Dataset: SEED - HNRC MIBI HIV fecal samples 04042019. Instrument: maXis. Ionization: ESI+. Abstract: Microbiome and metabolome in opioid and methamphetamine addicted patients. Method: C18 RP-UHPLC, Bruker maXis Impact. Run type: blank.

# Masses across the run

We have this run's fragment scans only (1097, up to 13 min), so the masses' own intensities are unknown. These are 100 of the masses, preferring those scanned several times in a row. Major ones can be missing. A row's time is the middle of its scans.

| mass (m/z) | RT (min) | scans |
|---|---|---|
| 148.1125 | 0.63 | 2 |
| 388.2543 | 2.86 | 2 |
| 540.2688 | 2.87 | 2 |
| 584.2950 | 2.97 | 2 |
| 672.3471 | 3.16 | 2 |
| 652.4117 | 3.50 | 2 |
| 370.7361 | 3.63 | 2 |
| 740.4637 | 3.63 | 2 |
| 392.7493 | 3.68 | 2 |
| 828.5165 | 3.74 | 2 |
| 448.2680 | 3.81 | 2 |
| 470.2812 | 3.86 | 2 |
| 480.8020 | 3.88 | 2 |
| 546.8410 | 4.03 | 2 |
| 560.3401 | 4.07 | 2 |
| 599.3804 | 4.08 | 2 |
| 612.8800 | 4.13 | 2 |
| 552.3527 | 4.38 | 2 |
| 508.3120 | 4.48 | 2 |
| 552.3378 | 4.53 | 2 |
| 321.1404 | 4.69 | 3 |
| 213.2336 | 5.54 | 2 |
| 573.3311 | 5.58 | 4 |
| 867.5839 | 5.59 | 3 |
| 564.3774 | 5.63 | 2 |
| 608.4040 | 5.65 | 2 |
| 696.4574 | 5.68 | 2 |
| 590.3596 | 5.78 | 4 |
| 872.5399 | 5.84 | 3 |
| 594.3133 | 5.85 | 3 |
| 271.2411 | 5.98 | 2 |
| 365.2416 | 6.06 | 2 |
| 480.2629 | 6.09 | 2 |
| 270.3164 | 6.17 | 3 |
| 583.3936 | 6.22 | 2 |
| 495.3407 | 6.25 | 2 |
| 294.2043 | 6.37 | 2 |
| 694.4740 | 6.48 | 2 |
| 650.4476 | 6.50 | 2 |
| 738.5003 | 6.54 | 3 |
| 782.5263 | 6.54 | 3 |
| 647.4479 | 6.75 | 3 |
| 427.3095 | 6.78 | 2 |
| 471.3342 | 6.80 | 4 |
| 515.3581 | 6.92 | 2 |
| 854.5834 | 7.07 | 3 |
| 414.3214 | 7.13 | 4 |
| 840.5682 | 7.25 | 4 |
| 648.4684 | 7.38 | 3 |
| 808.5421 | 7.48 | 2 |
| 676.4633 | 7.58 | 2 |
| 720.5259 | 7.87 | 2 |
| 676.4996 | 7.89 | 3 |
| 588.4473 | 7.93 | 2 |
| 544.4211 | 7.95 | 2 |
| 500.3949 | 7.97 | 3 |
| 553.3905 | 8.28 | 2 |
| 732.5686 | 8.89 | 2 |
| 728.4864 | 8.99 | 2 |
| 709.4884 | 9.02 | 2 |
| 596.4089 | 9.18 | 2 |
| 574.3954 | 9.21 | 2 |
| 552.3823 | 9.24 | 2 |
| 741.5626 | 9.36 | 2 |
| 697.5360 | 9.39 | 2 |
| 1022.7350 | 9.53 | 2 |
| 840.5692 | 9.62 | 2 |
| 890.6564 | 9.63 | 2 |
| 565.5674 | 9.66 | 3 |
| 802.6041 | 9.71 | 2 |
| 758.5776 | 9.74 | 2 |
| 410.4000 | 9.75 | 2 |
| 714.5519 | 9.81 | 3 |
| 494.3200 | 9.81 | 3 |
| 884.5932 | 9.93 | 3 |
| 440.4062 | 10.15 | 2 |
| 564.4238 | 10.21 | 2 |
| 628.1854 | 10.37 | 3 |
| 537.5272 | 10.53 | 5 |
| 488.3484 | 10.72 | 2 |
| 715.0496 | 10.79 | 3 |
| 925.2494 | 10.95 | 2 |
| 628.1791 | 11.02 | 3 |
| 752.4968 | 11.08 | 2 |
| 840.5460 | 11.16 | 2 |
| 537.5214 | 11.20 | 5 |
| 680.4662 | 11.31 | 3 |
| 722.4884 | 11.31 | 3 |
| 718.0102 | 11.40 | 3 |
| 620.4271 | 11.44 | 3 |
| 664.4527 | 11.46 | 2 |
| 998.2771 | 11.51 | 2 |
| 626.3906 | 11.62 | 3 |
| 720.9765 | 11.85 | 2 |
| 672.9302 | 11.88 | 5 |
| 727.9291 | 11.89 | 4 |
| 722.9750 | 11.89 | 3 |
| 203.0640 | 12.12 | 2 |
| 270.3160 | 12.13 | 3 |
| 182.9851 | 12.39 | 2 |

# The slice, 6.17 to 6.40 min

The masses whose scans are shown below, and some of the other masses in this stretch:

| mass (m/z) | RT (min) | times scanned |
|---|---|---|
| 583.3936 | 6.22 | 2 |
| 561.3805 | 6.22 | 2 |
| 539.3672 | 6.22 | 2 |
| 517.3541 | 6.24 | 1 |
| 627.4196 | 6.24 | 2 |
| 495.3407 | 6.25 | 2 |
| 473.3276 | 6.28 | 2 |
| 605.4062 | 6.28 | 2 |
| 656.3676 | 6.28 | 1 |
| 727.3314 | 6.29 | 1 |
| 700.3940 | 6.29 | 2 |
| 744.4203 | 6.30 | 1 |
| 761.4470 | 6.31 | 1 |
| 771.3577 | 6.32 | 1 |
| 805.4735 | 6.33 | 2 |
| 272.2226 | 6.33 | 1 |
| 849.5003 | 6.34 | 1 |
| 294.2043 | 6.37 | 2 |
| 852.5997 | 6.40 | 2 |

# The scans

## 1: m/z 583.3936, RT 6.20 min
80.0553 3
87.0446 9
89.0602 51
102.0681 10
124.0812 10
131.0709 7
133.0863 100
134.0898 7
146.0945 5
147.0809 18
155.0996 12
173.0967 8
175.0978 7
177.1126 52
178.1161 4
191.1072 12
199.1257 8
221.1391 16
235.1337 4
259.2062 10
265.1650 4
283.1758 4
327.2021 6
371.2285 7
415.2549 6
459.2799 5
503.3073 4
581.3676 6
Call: Fragments with one fitting formula: 89.0602 C4H9O2+, 87.0446 C4H7O2+.

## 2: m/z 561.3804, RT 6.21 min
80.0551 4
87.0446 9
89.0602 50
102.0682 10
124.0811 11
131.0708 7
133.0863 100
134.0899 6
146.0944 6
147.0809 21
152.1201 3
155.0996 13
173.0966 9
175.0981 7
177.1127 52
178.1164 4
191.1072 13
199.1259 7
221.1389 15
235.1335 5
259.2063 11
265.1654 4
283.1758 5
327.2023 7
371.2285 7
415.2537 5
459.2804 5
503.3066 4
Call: Fragments with one fitting formula: 89.0602 C4H9O2+, 87.0446 C4H7O2+.

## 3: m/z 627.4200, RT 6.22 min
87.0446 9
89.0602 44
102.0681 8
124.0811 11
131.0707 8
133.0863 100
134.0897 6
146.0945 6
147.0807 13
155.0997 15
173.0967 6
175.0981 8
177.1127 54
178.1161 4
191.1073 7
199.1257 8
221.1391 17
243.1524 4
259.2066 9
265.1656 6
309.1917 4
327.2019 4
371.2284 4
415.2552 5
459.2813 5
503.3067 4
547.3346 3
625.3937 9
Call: Fragments with one fitting formula: 89.0602 C4H9O2+, 87.0446 C4H7O2+.

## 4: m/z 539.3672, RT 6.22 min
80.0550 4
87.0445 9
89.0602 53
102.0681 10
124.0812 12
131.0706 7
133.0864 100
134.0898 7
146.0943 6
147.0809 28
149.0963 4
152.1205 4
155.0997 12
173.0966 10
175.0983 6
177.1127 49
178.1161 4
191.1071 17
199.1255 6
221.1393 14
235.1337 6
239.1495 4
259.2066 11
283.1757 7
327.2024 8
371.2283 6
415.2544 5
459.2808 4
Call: Fragments with one fitting formula: 89.0602 C4H9O2+, 87.0445 C4H7O2+.

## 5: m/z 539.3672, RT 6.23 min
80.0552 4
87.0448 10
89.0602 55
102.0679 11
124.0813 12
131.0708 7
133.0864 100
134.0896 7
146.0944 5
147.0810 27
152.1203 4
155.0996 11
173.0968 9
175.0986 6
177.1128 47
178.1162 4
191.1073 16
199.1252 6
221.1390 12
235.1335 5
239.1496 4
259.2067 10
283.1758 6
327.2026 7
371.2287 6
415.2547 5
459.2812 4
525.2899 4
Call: Fragments with one fitting formula: 89.0602 C4H9O2+, 87.0448 C4H7O2+.

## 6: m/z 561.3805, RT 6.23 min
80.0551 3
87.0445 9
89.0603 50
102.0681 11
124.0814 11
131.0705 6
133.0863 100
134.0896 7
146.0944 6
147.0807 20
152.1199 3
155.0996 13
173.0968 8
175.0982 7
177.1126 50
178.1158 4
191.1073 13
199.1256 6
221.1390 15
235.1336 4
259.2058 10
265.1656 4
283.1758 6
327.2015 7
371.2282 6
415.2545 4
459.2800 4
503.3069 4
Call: Fragments with one fitting formula: 89.0603 C4H9O2+, 87.0445 C4H7O2+.

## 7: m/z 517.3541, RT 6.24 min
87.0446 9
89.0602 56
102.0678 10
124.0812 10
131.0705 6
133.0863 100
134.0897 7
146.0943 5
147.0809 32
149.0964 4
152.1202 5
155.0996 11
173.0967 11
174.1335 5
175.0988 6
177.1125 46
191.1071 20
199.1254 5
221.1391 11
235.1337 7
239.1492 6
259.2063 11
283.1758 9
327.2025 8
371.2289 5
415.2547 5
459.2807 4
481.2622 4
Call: Fragments with one fitting formula: 89.0602 C4H9O2+, 87.0446 C4H7O2+.

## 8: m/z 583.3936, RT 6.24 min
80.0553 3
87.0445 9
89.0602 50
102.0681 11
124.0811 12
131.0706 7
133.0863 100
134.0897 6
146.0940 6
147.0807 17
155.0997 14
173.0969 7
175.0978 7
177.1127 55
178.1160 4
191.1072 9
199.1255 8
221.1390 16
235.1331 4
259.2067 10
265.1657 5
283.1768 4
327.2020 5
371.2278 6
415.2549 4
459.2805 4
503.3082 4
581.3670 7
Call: Fragments with one fitting formula: 89.0602 C4H9O2+, 87.0445 C4H7O2+.

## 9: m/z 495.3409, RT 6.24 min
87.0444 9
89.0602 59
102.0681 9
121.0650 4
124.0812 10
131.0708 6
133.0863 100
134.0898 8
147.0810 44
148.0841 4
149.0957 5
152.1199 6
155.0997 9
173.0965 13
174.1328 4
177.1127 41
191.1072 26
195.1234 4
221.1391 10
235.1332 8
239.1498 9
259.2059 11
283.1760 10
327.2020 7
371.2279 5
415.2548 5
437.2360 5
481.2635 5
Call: Fragments with one fitting formula: 89.0602 C4H9O2+, 87.0444 C4H7O2+.

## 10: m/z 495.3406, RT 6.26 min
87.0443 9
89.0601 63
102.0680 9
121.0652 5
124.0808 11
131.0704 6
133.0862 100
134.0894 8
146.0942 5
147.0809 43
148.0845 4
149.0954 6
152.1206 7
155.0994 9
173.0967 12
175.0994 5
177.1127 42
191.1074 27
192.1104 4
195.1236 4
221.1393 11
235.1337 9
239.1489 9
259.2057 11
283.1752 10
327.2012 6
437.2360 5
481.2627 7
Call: Fragments with one fitting formula: 89.0601 C4H9O2+, 87.0443 C4H7O2+.

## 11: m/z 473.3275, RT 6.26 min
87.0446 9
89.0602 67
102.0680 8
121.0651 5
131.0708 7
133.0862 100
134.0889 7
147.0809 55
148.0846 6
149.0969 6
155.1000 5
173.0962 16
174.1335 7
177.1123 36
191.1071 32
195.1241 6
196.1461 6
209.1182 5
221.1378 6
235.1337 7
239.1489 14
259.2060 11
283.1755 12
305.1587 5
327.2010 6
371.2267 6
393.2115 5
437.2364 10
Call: Fragments with one fitting formula: 149.0969 C10H13O+, 89.0602 C4H9O2+, 87.0446 C4H7O2+.

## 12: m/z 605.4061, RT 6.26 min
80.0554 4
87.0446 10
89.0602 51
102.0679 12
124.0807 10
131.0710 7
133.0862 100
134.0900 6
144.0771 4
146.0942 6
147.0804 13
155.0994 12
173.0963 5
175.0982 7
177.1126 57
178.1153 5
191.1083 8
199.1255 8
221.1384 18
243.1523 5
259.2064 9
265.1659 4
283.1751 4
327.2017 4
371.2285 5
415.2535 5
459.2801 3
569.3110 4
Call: Fragments with one fitting formula: 89.0602 C4H9O2+, 87.0446 C4H7O2+.

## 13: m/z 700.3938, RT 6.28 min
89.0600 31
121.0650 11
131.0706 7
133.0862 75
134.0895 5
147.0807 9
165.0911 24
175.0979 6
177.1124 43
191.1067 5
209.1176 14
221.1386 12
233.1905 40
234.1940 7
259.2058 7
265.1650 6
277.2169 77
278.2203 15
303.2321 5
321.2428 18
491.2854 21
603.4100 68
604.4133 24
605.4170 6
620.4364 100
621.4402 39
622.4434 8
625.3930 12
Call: The ion is C32H62NO13S+.
Peak assignments:
- 89.0600 C4H9O2+
- 121.0650 C8H9O+
- 191.1067 C12H15O2+
- 209.1176 C12H17O3+
- 233.1905 C16H25O+
- 259.2058 C18H27O+
- 265.1650 C12H25O6+
- 277.2169 C18H29O2+
- 303.2321 C20H31O2+
- 321.2428 C20H33O3+
- 491.2854 C24H43O10+
- 603.4100 C32H59O10+ loss of H3NO3S
- 620.4364 C32H62NO10+ loss of SO3

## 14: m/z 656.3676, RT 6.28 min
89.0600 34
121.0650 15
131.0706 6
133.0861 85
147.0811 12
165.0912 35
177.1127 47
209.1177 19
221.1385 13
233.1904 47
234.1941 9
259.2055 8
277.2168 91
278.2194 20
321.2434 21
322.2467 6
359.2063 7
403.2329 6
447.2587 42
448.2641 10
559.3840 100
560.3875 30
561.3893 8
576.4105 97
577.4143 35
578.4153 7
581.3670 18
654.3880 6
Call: Tentative composition C30H58NO12S+.
Peak assignments:
- 89.0600 C4H9O2+
- 121.0650 C8H9O+
- 209.1177 C12H17O3+
- 233.1904 C16H25O+
- 259.2055 C18H27O+
- 277.2168 C18H29O2+
- 321.2434 C20H33O3+
- 403.2329 C20H35O8+
- 447.2587 C22H39O9+
- 559.3840 C30H55O9+ loss of H3NO3S
- 576.4105 C30H58NO9+ loss of SO3

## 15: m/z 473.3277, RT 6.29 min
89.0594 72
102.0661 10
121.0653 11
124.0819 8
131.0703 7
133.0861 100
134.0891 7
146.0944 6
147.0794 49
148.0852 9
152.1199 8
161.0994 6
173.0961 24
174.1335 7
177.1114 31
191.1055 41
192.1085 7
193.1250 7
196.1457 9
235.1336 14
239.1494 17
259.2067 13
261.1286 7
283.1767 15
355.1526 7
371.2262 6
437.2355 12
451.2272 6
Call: Fragments with one fitting formula: 121.0653 C8H9O+, 102.0661 C3H8N3O+, 89.0594 C4H9O2+.

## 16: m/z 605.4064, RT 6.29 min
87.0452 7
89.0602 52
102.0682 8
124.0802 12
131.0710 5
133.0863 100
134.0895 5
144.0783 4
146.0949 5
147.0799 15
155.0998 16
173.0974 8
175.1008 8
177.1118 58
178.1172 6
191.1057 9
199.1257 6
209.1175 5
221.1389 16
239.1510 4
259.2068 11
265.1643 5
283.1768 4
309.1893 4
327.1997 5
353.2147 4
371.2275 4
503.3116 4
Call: Fragments with one fitting formula: 89.0602 C4H9O2+.

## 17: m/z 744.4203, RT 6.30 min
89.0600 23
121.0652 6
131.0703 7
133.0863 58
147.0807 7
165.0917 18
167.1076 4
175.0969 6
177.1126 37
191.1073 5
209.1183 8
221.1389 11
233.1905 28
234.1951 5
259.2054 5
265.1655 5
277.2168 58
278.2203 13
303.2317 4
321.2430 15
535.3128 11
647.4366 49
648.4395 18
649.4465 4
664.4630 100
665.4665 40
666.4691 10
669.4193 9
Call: Tentative composition C34H66NO14S+.
Peak assignments:
- 89.0600 C4H9O2+
- 121.0652 C8H9O+
- 191.1073 C12H15O2+
- 209.1183 C12H17O3+
- 233.1905 C16H25O+
- 259.2054 C18H27O+
- 265.1655 C12H25O6+
- 277.2168 C18H29O2+
- 303.2317 C20H31O2+
- 321.2430 C20H33O3+
- 535.3128 C26H47O11+
- 647.4366 C34H63O11+ loss of H3NO3S
- 664.4630 C34H66NO11+ loss of SO3

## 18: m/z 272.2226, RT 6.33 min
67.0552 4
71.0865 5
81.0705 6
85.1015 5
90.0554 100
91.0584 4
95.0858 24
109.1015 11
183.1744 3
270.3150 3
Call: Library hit: CC(NC(=O)CCCCCCCCCCC)C(=O)O; C15H29NO3; [M+H]+. The isomer N-Dodecanoyl-N-methylglycine fits about as well.
Peak assignments:
- 81.0705 C6H9+
- 85.1015 C6H13+
- 90.0554 C3H8NO2+
- 95.0858 C7H11+
- 109.1015 C8H13+
- 183.1744 C12H23O+ loss of C3H7NO2

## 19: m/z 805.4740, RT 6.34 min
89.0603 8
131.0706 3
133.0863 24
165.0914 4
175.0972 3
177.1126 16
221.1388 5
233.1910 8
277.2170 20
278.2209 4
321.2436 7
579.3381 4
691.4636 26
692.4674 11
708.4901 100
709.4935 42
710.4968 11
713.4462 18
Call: Fragments with one fitting formula: 89.0603 C4H9O2+.

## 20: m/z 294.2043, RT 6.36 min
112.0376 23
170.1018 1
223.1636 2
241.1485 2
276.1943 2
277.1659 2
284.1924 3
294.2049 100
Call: Appears at about the same time as scan 18, and together they fit one molecule, C15H29NO3, as [M+H]+ there and [M+Na]+ here. So this ion is probably C15H29NNaO3+.
Structure candidates for C15H29NO3 [M+Na]+, most likely first:
- 0.11 N-Dodecanoyl-N-methylglycine, CCCCCCCCCCCC(=O)N(C)CC(=O)O
- 0.89 something else
Peak assignments:
- 112.0376 C3H7NNaO2+
- 276.1943 C15H27NNaO2+ loss of H2O
- 294.2049 C15H29NNaO3+ precursor

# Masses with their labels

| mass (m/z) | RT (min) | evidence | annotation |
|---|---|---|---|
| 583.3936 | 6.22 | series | likely an ethoxylated polymer, in a series with steps of C2H4O |
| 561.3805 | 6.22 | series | likely an ethoxylated polymer, in a series with steps of C2H4O |
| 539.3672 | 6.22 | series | likely an ethoxylated polymer, in a series with steps of C2H4O |
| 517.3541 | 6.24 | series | likely an ethoxylated polymer, in a series with steps of C2H4O |
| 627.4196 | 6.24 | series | likely an ethoxylated polymer, in a series with steps of C2H4O |
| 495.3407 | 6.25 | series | likely an ethoxylated polymer, in a series with steps of C2H4O |
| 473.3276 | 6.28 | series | likely an ethoxylated polymer, in a series with steps of C2H4O |
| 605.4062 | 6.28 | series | likely an ethoxylated polymer, in a series with steps of C2H4O |
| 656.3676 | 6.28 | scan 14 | tentatively C30H58NO12S+ |
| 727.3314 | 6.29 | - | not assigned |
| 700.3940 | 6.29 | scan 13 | C32H62NO13S+ |
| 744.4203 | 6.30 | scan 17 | tentatively C34H66NO14S+ |
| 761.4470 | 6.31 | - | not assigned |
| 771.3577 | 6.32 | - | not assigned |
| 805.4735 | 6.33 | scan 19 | not assigned |
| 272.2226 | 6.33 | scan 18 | putatively CCCCCCCCCCCC(=O)NC(C)C(=O)O or an isomer, C15H29NO3 [M+H]+ |
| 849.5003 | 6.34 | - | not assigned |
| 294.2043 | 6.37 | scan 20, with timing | probably [M+Na]+ of the molecule that gives 272.2226 (putatively CCCCCCCCCCCC(=O)NC(C)C(=O)O or an isomer) |
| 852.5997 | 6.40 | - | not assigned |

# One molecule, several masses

- At 6.33 min, 2 masses probably come from one molecule, putatively CCCCCCCCCCCC(=O)NC(C)C(=O)O or an isomer (C15H29NO3): 272.2226 [M+H]+ and 294.2043 [M+Na]+.